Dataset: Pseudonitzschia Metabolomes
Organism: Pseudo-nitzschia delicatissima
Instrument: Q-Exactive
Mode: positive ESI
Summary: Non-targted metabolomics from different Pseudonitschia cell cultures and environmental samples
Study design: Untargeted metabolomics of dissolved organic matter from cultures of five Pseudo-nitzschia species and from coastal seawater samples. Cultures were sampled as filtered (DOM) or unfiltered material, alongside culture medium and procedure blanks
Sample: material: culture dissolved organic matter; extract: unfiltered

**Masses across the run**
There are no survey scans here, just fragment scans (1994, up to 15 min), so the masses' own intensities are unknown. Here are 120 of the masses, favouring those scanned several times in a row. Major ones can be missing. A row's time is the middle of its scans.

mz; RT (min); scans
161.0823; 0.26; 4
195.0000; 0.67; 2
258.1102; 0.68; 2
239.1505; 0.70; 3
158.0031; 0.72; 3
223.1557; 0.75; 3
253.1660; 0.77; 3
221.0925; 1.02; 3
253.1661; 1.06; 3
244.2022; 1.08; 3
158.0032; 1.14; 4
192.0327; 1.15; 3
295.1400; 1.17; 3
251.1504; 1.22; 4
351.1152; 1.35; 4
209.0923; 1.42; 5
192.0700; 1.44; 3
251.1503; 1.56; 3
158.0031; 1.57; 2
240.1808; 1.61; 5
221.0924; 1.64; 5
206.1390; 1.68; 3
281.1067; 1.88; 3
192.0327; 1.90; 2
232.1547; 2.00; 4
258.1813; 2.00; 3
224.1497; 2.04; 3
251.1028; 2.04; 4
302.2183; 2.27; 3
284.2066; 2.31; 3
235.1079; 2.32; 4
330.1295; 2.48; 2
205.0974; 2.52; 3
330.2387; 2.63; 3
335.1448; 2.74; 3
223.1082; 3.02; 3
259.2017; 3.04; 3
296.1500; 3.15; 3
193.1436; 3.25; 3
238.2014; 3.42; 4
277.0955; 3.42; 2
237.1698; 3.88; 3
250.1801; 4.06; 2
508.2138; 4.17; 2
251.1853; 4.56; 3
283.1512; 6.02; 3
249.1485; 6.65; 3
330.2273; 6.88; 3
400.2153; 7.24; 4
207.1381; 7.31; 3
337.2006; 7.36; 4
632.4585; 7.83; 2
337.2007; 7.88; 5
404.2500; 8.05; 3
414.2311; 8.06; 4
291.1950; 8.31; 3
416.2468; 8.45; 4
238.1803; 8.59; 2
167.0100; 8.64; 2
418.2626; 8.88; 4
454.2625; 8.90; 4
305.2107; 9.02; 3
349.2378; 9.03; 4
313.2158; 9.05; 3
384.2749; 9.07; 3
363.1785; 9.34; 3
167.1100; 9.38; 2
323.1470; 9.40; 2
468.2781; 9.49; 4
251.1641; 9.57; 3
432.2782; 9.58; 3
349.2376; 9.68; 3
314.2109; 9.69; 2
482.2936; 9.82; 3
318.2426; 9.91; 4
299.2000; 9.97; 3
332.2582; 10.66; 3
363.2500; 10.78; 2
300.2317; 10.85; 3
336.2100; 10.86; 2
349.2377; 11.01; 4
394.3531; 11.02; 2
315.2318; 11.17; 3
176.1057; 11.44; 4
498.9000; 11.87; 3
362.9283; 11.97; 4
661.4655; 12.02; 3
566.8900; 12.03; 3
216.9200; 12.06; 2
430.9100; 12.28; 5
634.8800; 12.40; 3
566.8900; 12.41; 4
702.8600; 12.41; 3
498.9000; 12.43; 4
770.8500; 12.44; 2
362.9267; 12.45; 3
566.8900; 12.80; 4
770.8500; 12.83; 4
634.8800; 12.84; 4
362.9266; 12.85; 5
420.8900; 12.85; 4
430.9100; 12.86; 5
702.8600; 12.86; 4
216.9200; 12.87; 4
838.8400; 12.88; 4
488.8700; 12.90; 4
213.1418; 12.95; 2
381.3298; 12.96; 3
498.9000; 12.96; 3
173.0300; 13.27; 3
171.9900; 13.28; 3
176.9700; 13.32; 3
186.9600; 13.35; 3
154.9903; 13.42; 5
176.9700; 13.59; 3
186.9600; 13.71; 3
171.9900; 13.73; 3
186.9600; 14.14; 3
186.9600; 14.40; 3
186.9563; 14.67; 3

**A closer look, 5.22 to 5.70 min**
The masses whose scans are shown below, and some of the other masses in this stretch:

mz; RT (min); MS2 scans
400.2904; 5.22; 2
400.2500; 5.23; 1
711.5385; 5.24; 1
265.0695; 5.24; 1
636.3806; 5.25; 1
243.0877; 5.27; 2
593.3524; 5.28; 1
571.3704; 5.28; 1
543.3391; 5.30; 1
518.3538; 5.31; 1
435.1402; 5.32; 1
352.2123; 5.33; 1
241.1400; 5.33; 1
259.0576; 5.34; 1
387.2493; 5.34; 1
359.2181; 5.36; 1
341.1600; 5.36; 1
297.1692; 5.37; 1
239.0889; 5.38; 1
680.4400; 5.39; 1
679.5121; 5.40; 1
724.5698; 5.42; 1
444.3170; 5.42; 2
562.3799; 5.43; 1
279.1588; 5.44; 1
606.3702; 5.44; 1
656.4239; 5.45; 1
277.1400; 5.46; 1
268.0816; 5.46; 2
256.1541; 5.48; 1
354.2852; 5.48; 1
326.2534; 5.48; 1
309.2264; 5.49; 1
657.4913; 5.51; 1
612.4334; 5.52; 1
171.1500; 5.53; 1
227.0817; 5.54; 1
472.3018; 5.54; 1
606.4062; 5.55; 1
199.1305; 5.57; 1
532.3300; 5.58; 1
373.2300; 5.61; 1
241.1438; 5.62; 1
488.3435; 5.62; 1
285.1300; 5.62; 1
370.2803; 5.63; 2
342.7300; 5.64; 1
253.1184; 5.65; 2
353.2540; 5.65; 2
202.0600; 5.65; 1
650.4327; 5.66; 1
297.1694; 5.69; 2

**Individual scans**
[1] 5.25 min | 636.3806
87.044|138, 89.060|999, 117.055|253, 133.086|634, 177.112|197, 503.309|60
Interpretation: Ion C27H58NO15+, likely [M+NH4]+ of C27H54O15; structure open. (p = 0.97).
Possible structures for C27H54O15 [M+NH4]+ (probability): O=C(O)CCOCCOCCOCCOCCOCCOCCOCCOCCOCCOCCOCCOCCO: 18%; COC(=O)COCCOCCOCCOCCOCCOCCOCCOCCOCCOCCOCCOCCO: 13%; O=COCCOCCOCCOCCOCCOCCOCCOCCOCCOCCOCCOCCOCCO (in silico): 5%; something else: 64%
Peaks: m/z 177.112 C8H17O4+; m/z 133.086 C6H13O3+; m/z 117.055 C5H9O3+; m/z 89.060 C4H9O2+; m/z 87.044 C4H7O2+

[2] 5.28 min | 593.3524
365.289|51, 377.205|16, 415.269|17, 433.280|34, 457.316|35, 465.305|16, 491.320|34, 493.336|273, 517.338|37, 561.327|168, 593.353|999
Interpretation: Tentative composition C28H50N4NaO8+. Another ion of the same compound would help confirm this. (p = 0.82).
Peaks: m/z 593.353 precursor; m/z 561.327 C27H46N4NaO7+ (loss of CH4O); m/z 493.336 C24H46N4NaO5+; m/z 491.320 C24H44N4NaO5+; m/z 465.305 C22H42N4NaO5+

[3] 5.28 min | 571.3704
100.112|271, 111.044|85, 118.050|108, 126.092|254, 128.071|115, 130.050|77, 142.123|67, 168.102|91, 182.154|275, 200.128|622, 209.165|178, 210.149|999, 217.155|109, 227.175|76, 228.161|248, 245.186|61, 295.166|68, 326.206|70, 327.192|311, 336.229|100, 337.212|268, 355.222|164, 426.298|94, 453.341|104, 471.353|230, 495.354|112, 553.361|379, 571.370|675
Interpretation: Ion C28H51N4O8+, likely [M+H]+ of C28H50N4O8; structure open. (p = 0.75).
Possible structures for C28H50N4O8 [M+H]+ (probability): CC(C)C(NC(=O)C(NC(=O)CCCCCCC(=O)NC(C(=O)NC(C(=O)O)C(C)C)C(C)C)C(C)C)C(=O)O: 37%; something else: 63%
Peaks: m/z 571.370 precursor; m/z 553.361 C28H49N4O7+ (loss of H2O); m/z 495.354 C26H47N4O5+ (loss of C2H4O3); m/z 471.353 C24H47N4O5+; m/z 426.298 C22H40N3O5+; m/z 355.222 C18H31N2O5+; m/z 337.212 C18H29N2O4+; m/z 336.229 C18H30N3O3+; m/z 327.192 C16H27N2O5+; m/z 326.206 C16H28N3O4+; m/z 295.166 C15H23N2O4+; m/z 245.186 C12H25N2O3+; m/z 228.161 C12H22NO3+; m/z 227.175 C12H23N2O2+; m/z 217.155 C10H21N2O3+; m/z 210.149 C12H20NO2+; m/z 209.165 C12H21N2O+; m/z 200.128 C10H18NO3+; m/z 182.154 C11H20NO+; m/z 168.102 C9H14NO2+; m/z 142.123 C8H16NO+; m/z 130.050 C5H8NO3+; m/z 128.071 C6H10NO2+; m/z 126.092 C7H12NO+; m/z 118.050 C4H8NO3+; m/z 111.044 C6H7O2+; m/z 100.112 C6H14N+

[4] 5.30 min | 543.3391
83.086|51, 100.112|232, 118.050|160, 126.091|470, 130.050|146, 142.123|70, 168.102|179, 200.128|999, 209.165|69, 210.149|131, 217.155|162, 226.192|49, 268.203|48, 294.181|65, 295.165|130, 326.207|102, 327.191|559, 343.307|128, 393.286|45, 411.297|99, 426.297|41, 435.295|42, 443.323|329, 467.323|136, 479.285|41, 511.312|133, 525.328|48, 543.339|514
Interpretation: Ion C26H47N4O8+, likely [M+H]+ of C26H46N4O8; structure open. (p = 0.99).
Possible structures for C26H46N4O8 [M+H]+ (probability): COC(=O)CC(=O)NCCCCCCNC(=O)CCCCC(=O)NCCCCCCNC(=O)CC(=O)OC (in silico): 16%; something else: 84%
Peaks: m/z 543.339 precursor; m/z 525.328 C26H45N4O7+ (loss of H2O); m/z 511.312 C25H43N4O7+ (loss of CH4O); m/z 479.285 C24H39N4O6+; m/z 467.323 C24H43N4O5+ (loss of C2H4O3); m/z 443.323 C22H43N4O5+; m/z 435.295 C22H43O8+; m/z 426.297 C22H40N3O5+; m/z 411.297 C21H39N4O4+; m/z 343.307 C18H39N4O2+; m/z 327.191 C16H27N2O5+; m/z 326.207 C16H28N3O4+; m/z 295.165 C15H23N2O4+; m/z 294.181 C15H24N3O3+; m/z 268.203 C14H26N3O2+; m/z 226.192 C12H24N3O+; m/z 217.155 C10H21N2O3+; m/z 210.149 C12H20NO2+; m/z 209.165 C12H21N2O+; m/z 200.128 C10H18NO3+; m/z 168.102 C9H14NO2+; m/z 142.123 C8H16NO+; m/z 130.050 C5H8NO3+; m/z 126.091 C7H12NO+; m/z 118.050 C4H8NO3+; m/z 100.112 C6H14N+; m/z 83.086 C6H11+

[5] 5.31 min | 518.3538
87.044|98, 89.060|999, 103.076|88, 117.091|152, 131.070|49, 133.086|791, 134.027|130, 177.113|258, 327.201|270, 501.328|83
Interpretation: Ion C23H52NO11+, likely [M+NH4]+ of C23H48O11; structure open. (p = 0.93). Likely class: Organooxygen compounds.
Peaks: m/z 501.328 C23H49O11+ (loss of NH3); m/z 327.201 C14H31O8+; m/z 177.113 C8H17O4+; m/z 133.086 C6H13O3+; m/z 131.070 C6H11O3+; m/z 117.091 C6H13O2+; m/z 103.076 C5H11O2+; m/z 89.060 C4H9O2+; m/z 87.044 C4H7O2+

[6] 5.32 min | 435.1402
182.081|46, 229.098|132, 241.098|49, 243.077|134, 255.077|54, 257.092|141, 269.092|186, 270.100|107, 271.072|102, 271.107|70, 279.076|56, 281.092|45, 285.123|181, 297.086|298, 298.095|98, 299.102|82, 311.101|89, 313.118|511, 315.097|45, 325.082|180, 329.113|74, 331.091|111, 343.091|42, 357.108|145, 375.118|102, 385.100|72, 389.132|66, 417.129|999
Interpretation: Tentative composition C20H23N2O9+. (p = 0.51).
Peaks: m/z 417.129 C20H21N2O8+ (loss of H2O); m/z 375.118 C18H19N2O7+ (loss of C2H4O2); m/z 357.108 C18H17N2O6+ (loss of C2H6O3); m/z 331.091 C13H17NO9+•; m/z 329.113 C17H17N2O5+; m/z 325.082 C17H13N2O5+; m/z 315.097 C16H15N2O5+; m/z 313.118 C17H17N2O4+; m/z 299.102 C16H15N2O4+; m/z 297.086 C16H13N2O4+; m/z 285.123 C16H17N2O3+; m/z 281.092 C16H13N2O3+; m/z 271.107 C15H15N2O3+; m/z 271.072 C14H11N2O4+; m/z 270.100 C15H14N2O3+•; m/z 269.092 C15H13N2O3+; m/z 257.092 C14H13N2O3+; m/z 255.077 C14H11N2O3+; m/z 243.077 C13H11N2O3+; m/z 241.098 C14H13N2O2+; m/z 229.098 C13H13N2O2+; m/z 182.081 C9H12NO3+

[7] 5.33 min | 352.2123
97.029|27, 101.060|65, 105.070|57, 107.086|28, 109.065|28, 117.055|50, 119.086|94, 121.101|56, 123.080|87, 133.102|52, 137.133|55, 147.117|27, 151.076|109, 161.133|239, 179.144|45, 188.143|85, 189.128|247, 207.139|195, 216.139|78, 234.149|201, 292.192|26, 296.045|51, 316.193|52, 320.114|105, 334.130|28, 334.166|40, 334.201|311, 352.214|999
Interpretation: Ion formula C19H30NO5+; adduct and structure open. (p = 0.98).
Peaks: m/z 352.214 precursor; m/z 334.201 C19H28NO4+ (loss of H2O); m/z 292.192 C17H26NO3+ (loss of C2H4O2); m/z 234.149 C14H20NO2+; m/z 216.139 C14H18NO+; m/z 207.139 C13H19O2+; m/z 189.128 C13H17O+; m/z 188.143 C13H18N+; m/z 179.144 C12H19O+; m/z 161.133 C12H17+; m/z 151.076 C9H11O2+; m/z 147.117 C11H15+; m/z 137.133 C10H17+; m/z 133.102 C10H13+; m/z 123.080 C8H11O+; m/z 121.101 C9H13+; m/z 119.086 C9H11+; m/z 117.055 C5H9O3+; m/z 109.065 C7H9O+; m/z 107.086 C8H11+; m/z 105.070 C8H9+; m/z 101.060 C5H9O2+; m/z 97.029 C5H5O2+

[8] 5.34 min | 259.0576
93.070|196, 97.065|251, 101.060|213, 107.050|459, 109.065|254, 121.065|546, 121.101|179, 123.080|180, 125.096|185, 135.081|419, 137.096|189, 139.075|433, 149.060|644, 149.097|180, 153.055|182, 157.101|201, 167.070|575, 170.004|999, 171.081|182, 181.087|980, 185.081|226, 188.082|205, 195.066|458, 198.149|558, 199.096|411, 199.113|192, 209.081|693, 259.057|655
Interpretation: By mass alone: 153.055 C8H9O3+, 135.081 C9H11O+, 121.065 C8H9O+, 109.065 C7H9O+, 107.050 C7H7O+, 101.060 C5H9O2+, 93.070 C7H9+.

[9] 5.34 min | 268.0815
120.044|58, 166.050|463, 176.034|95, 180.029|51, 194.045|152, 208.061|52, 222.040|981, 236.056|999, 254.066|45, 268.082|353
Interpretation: Ion C12H14NO6+, likely [M+H]+ of C12H13NO6; structure open. (p = 0.72).
Peaks: m/z 268.082 precursor; m/z 254.066 C11H12NO6+ (loss of CH2); m/z 236.056 C11H10NO5+ (loss of CH4O); m/z 222.040 C10H8NO5+ (loss of C2H6O); m/z 208.061 C10H10NO4+ (loss of C2H4O2); m/z 194.045 C9H8NO4+ (loss of C3H6O2); m/z 180.029 C8H6NO4+ (loss of C4H8O2); m/z 176.034 C9H6NO3+ (loss of C3H8O3); m/z 166.050 C8H8NO3+; m/z 120.044 C7H6NO+

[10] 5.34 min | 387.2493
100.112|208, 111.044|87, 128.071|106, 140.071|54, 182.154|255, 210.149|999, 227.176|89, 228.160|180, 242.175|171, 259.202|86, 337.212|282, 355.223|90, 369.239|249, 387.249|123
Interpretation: Ion C19H35N2O6+, likely [M+H]+ of C19H34N2O6; structure open. (p = 1.00).
Peaks: m/z 387.249 precursor; m/z 369.239 C19H33N2O5+ (loss of H2O); m/z 355.223 C18H31N2O5+ (loss of CH4O); m/z 337.212 C18H29N2O4+; m/z 259.202 C13H27N2O3+; m/z 242.175 C13H24NO3+; m/z 228.160 C12H22NO3+; m/z 227.176 C12H23N2O2+; m/z 210.149 C12H20NO2+; m/z 182.154 C11H20NO+; m/z 140.071 C7H10NO2+; m/z 128.071 C6H10NO2+; m/z 111.044 C6H7O2+; m/z 100.112 C6H14N+

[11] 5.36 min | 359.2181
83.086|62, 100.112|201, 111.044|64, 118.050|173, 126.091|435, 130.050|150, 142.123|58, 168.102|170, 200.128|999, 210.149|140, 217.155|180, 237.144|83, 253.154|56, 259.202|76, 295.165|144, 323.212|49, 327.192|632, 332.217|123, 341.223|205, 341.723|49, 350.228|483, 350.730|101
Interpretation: Ion C17H31N2O6+, likely [M+H]+ of C17H30N2O6; structure open. (p = 0.96).
Peaks: m/z 327.192 C16H27N2O5+ (loss of CH4O); m/z 295.165 C15H23N2O4+; m/z 259.202 C13H27N2O3+; m/z 253.154 C13H21N2O3+; m/z 237.144 C9H21N2O5+; m/z 217.155 C10H21N2O3+; m/z 210.149 C12H20NO2+; m/z 200.128 C10H18NO3+; m/z 168.102 C9H14NO2+; m/z 142.123 C8H16NO+; m/z 130.050 C5H8NO3+; m/z 126.091 C7H12NO+; m/z 118.050 C4H8NO3+; m/z 111.044 C6H7O2+; m/z 100.112 C6H14N+; m/z 83.086 C6H11+

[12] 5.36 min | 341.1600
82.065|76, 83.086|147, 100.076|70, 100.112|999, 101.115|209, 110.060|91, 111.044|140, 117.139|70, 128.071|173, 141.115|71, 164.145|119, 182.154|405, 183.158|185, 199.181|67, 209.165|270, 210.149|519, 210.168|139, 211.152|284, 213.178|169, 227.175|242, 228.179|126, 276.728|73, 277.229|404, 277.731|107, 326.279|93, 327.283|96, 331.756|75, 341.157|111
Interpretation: By mass alone: 128.071 C6H10NO2+, 117.139 C6H17N2+, 111.044 C6H7O2+, 110.060 C6H8NO+, 100.112 C6H14N+, 100.076 C5H10NO+, 83.086 C6H11+, 82.065 C5H8N+.

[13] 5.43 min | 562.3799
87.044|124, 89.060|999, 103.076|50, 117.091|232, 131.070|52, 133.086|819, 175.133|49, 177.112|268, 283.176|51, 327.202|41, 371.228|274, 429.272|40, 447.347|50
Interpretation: Ion C25H56NO12+, likely [M+NH4]+ of C25H52O12; structure open. (p = 0.95).
Possible structures for C25H52O12 [M+NH4]+ (probability): CC(C)OCCOCCOCCOCCOCCOCCOCCOCCOCCOCCOCCO: 6%; CCOCCOCCOCCOCCOCCOCCOCCOCCOCCOCCOCCOC: 5%; CC(COCCOCCOCCOCCOCCO)OCC(C)OCC(C)OCCOCCOCCO (in silico): 4%; something else: 85%
Peaks: m/z 429.272 C19H41O10+; m/z 371.228 C16H35O9+; m/z 327.202 C14H31O8+; m/z 283.176 C12H27O7+; m/z 177.112 C8H17O4+; m/z 175.133 C9H19O3+; m/z 133.086 C6H13O3+; m/z 131.070 C6H11O3+; m/z 117.091 C6H13O2+; m/z 103.076 C5H11O2+; m/z 89.060 C4H9O2+; m/z 87.044 C4H7O2+

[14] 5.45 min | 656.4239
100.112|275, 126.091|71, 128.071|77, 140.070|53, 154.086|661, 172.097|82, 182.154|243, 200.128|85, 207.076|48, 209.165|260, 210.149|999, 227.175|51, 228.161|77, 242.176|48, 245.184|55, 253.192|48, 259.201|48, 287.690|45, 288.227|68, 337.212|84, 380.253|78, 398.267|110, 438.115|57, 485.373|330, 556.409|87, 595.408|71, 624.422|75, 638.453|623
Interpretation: By mass alone: 172.097 C8H14NO3+, 154.086 C8H12NO2+, 128.071 C6H10NO2+, 126.091 C7H12NO+, 100.112 C6H14N+.

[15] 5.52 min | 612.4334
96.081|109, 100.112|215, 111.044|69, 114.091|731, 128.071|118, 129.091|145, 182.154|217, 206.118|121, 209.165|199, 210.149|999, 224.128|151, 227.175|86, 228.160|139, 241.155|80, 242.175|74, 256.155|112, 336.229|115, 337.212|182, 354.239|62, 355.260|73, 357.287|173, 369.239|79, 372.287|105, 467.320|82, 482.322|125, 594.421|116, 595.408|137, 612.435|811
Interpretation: Ion C31H58N5O7+, likely [M+H]+ of C31H57N5O7; structure open. (p = 0.94). Likely class: Fatty Acyls.
Peaks: m/z 612.435 precursor; m/z 595.408 C31H55N4O7+ (loss of NH3); m/z 594.421 C31H56N5O6+ (loss of H2O); m/z 482.322 C25H44N3O6+; m/z 369.239 C19H33N2O5+; m/z 357.287 C18H37N4O3+; m/z 355.260 C19H35N2O4+; m/z 354.239 C18H32N3O4+; m/z 337.212 C18H29N2O4+; m/z 336.229 C18H30N3O3+; m/z 256.155 C13H22NO4+; m/z 242.175 C13H24NO3+; m/z 241.155 C12H21N2O3+; m/z 228.160 C12H22NO3+; m/z 227.175 C12H23N2O2+; m/z 224.128 C12H18NO3+; m/z 210.149 C12H20NO2+; m/z 209.165 C12H21N2O+; m/z 206.118 C12H16NO2+; m/z 182.154 C11H20NO+; m/z 129.091 C7H13O2+; m/z 128.071 C6H10NO2+; m/z 114.091 C6H12NO+; m/z 111.044 C6H7O2+; m/z 100.112 C6H14N+; m/z 96.081 C6H10N+

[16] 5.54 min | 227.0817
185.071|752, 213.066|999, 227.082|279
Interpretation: Ion C13H11N2O2+, likely [M+H]+ of C13H10N2O2; structure open. (p = 0.97).
Possible structures for C13H10N2O2 [M+H]+ (probability): methyl 9H-pyrido[3,4-b]indole-3-carboxylate, COC(=O)c1cc2c(cn1)[nH]c1ccccc12: 41%; COC(=O)c1nccc2c1[nH]c1ccccc12: 27%; COC(=O)c1[nH]ccc2c3ccccc3nc1-2: 4%; something else: 28%
Peaks: m/z 227.082 precursor; m/z 213.066 C12H9N2O2+ (loss of CH2); m/z 185.071 C11H9N2O+ (loss of C2H2O)

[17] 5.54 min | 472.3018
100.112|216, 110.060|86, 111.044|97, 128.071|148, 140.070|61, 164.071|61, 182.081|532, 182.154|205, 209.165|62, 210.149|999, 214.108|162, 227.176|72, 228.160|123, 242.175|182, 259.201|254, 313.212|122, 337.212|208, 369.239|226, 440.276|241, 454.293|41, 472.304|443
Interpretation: Tentative composition C23H42N3O7+. (p = 0.77).
Possible structures for C23H41N3O7 [M+H]+ (probability): CCCC1C(CC(=O)O)N1CCN(CC=O)CCC(C)C(CCNCC(=O)O)CCC(=O)O: 18%; something else: 82%
Peaks: m/z 472.304 precursor; m/z 454.293 C23H40N3O6+ (loss of H2O); m/z 440.276 C22H38N3O6+ (loss of CH4O); m/z 369.239 C19H33N2O5+; m/z 337.212 C18H29N2O4+; m/z 313.212 C16H29N2O4+; m/z 259.201 C13H27N2O3+; m/z 242.175 C13H24NO3+; m/z 228.160 C12H22NO3+; m/z 227.176 C12H23N2O2+; m/z 214.108 C10H16NO4+; m/z 210.149 C12H20NO2+; m/z 209.165 C12H21N2O+; m/z 182.154 C11H20NO+; m/z 182.081 C9H12NO3+; m/z 164.071 C9H10NO2+; m/z 140.070 C7H10NO2+; m/z 128.071 C6H10NO2+; m/z 111.044 C6H7O2+; m/z 110.060 C6H8NO+; m/z 100.112 C6H14N+

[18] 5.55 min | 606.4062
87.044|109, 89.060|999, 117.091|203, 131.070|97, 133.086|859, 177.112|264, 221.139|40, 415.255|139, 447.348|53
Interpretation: Ion C27H60NO13+, likely [M+NH4]+ of C27H56O13; structure open. (p = 0.97).
Peaks: m/z 415.255 C18H39O10+; m/z 221.139 C10H21O5+; m/z 177.112 C8H17O4+; m/z 133.086 C6H13O3+; m/z 131.070 C6H11O3+; m/z 117.091 C6H13O2+; m/z 89.060 C4H9O2+; m/z 87.044 C4H7O2+

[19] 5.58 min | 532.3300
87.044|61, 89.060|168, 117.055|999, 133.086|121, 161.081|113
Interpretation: Ion C23H50NO12+, likely [M+NH4]+ of C23H46O12; structure open. (p = 0.98).
Peaks: m/z 161.081 C7H13O4+; m/z 133.086 C6H13O3+; m/z 117.055 C5H9O3+; m/z 89.060 C4H9O2+; m/z 87.044 C4H7O2+

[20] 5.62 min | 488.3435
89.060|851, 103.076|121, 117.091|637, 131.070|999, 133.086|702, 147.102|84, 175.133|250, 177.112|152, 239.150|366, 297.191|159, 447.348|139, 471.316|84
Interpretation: Ion C22H50NO10+, likely [M+NH4]+ of C22H46O10; structure open. (p = 0.98).
Possible structures for C22H46O10 [M+NH4]+ (probability): CC(CO)OCC(C)OCC(C)OCC(C)OCCOCCOCCOCCOCCO (in silico): 16%; CC(O)COC(C)COC(C)COC(C)COCCOCCOCCOCCOCCO (in silico): 3%; something else: 81%
Peaks: m/z 471.316 C22H47O10+ (loss of NH3); m/z 297.191 C13H29O7+; m/z 239.150 C10H23O6+; m/z 177.112 C8H17O4+; m/z 175.133 C9H19O3+; m/z 147.102 C7H15O3+; m/z 133.086 C6H13O3+; m/z 131.070 C6H11O3+; m/z 117.091 C6H13O2+; m/z 103.076 C5H11O2+; m/z 89.060 C4H9O2+

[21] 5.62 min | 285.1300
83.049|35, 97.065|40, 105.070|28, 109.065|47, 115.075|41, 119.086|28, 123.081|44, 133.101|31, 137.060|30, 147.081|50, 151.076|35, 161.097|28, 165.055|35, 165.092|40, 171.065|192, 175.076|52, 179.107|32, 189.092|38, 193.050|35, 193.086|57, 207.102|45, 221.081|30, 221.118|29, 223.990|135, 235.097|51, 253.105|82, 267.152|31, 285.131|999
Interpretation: By mass alone: 133.101 C10H13+, 123.081 C8H11O+, 119.086 C9H11+, 115.075 C6H11O2+, 109.065 C7H9O+, 105.070 C8H9+, 97.065 C6H9O+, 83.049 C5H7O+.

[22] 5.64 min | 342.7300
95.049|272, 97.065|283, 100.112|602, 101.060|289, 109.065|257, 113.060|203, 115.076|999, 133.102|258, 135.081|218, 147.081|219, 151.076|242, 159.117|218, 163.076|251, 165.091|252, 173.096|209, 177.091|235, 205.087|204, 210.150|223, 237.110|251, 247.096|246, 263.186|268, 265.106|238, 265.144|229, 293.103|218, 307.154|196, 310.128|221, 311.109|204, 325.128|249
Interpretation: By mass alone: 135.081 C9H11O+, 133.102 C10H13+, 115.076 C6H11O2+, 113.060 C6H9O2+, 109.065 C7H9O+, 101.060 C5H9O2+, 100.112 C6H14N+, 97.065 C6H9O+, 95.049 C6H7O+.

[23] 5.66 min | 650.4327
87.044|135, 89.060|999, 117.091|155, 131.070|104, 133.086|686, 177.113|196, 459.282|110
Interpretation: Ion C29H64NO14+, likely [M+NH4]+ of C29H60O14; structure open. (p = 0.90).
Peaks: m/z 459.282 C20H43O11+; m/z 177.113 C8H17O4+; m/z 133.086 C6H13O3+; m/z 131.070 C6H11O3+; m/z 117.091 C6H13O2+; m/z 89.060 C4H9O2+; m/z 87.044 C4H7O2+

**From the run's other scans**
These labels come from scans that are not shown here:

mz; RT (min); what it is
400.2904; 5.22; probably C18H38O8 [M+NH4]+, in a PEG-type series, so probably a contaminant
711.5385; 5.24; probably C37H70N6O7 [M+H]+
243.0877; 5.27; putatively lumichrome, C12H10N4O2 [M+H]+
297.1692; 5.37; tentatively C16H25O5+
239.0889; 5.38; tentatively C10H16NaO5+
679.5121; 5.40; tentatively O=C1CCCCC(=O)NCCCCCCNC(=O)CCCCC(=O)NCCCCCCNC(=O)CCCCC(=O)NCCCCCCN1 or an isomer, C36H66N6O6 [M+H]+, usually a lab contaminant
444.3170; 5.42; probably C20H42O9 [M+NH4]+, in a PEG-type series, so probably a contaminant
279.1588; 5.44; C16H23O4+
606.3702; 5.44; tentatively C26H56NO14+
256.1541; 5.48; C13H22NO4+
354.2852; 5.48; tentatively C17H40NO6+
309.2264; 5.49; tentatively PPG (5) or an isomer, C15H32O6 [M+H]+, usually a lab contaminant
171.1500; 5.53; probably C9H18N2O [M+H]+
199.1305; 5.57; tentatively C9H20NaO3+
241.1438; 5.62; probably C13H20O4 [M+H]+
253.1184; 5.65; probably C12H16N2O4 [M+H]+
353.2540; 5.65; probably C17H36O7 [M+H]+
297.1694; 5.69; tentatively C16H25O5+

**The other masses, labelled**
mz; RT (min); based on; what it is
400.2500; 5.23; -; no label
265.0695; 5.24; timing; probably [M+Na]+ of the molecule that gives 243.0877 (putatively lumichrome)
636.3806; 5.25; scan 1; probably C27H54O15 [M+NH4]+
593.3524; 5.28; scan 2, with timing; probably [M+Na]+ of the molecule that gives 571.3704 (C28H50N4O8)
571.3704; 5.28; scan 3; probably C28H50N4O8 [M+H]+
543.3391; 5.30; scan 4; probably C26H46N4O8 [M+H]+
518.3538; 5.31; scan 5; probably C23H48O11 [M+NH4]+, in a PEG-type series, so probably a contaminant
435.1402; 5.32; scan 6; tentatively C20H23N2O9+
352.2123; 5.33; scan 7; C19H30NO5+
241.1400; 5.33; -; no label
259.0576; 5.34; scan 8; no label
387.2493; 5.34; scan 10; probably C19H34N2O6 [M+H]+
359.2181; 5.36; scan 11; probably C17H30N2O6 [M+H]+
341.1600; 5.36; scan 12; no label
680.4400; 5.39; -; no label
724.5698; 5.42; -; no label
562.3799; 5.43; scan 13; probably C25H52O12 [M+NH4]+, in a PEG-type series, so probably a contaminant
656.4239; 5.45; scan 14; no label
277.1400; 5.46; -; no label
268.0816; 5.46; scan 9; probably C12H13NO6 [M+H]+
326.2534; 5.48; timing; probably [M+NH4]+ of the molecule that gives 309.2264 (tentatively PPG (5) or an isomer), usually a lab contaminant
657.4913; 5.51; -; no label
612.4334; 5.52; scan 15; probably C31H57N5O7 [M+H]+
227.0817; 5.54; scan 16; probably C13H10N2O2 [M+H]+
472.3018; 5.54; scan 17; tentatively C23H42N3O7+
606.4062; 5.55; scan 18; probably C27H56O13 [M+NH4]+, in a PEG-type series, so probably a contaminant
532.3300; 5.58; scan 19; probably C23H46O12 [M+NH4]+
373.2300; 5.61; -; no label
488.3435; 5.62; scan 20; probably C22H46O10 [M+NH4]+, in a PEG-type series, so probably a contaminant
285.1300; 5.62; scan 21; no label
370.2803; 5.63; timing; probably [M+NH4]+ of the molecule that gives 353.2540 (C17H36O7)
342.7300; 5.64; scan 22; no label
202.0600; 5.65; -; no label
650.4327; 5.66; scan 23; probably C29H60O14 [M+NH4]+, in a PEG-type series, so probably a contaminant

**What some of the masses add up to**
- At 5.27 min, 2 masses probably come from one molecule, putatively lumichrome (C12H10N4O2): 243.0877 [M+H]+ and 265.0695 [M+Na]+.
- At 5.28 min, 2 masses probably come from one molecule, C28H50N4O8: 571.3704 [M+H]+ and 593.3524 [M+Na]+.
- At 5.49 min, 2 masses probably come from one molecule, tentatively PPG (5) or an isomer (C15H32O6), usually a lab contaminant: 309.2264 [M+H]+ and 326.2534 [M+NH4]+.
- At 5.65 min, 2 masses probably come from one molecule, C17H36O7: 353.2540 [M+H]+ and 370.2803 [M+NH4]+.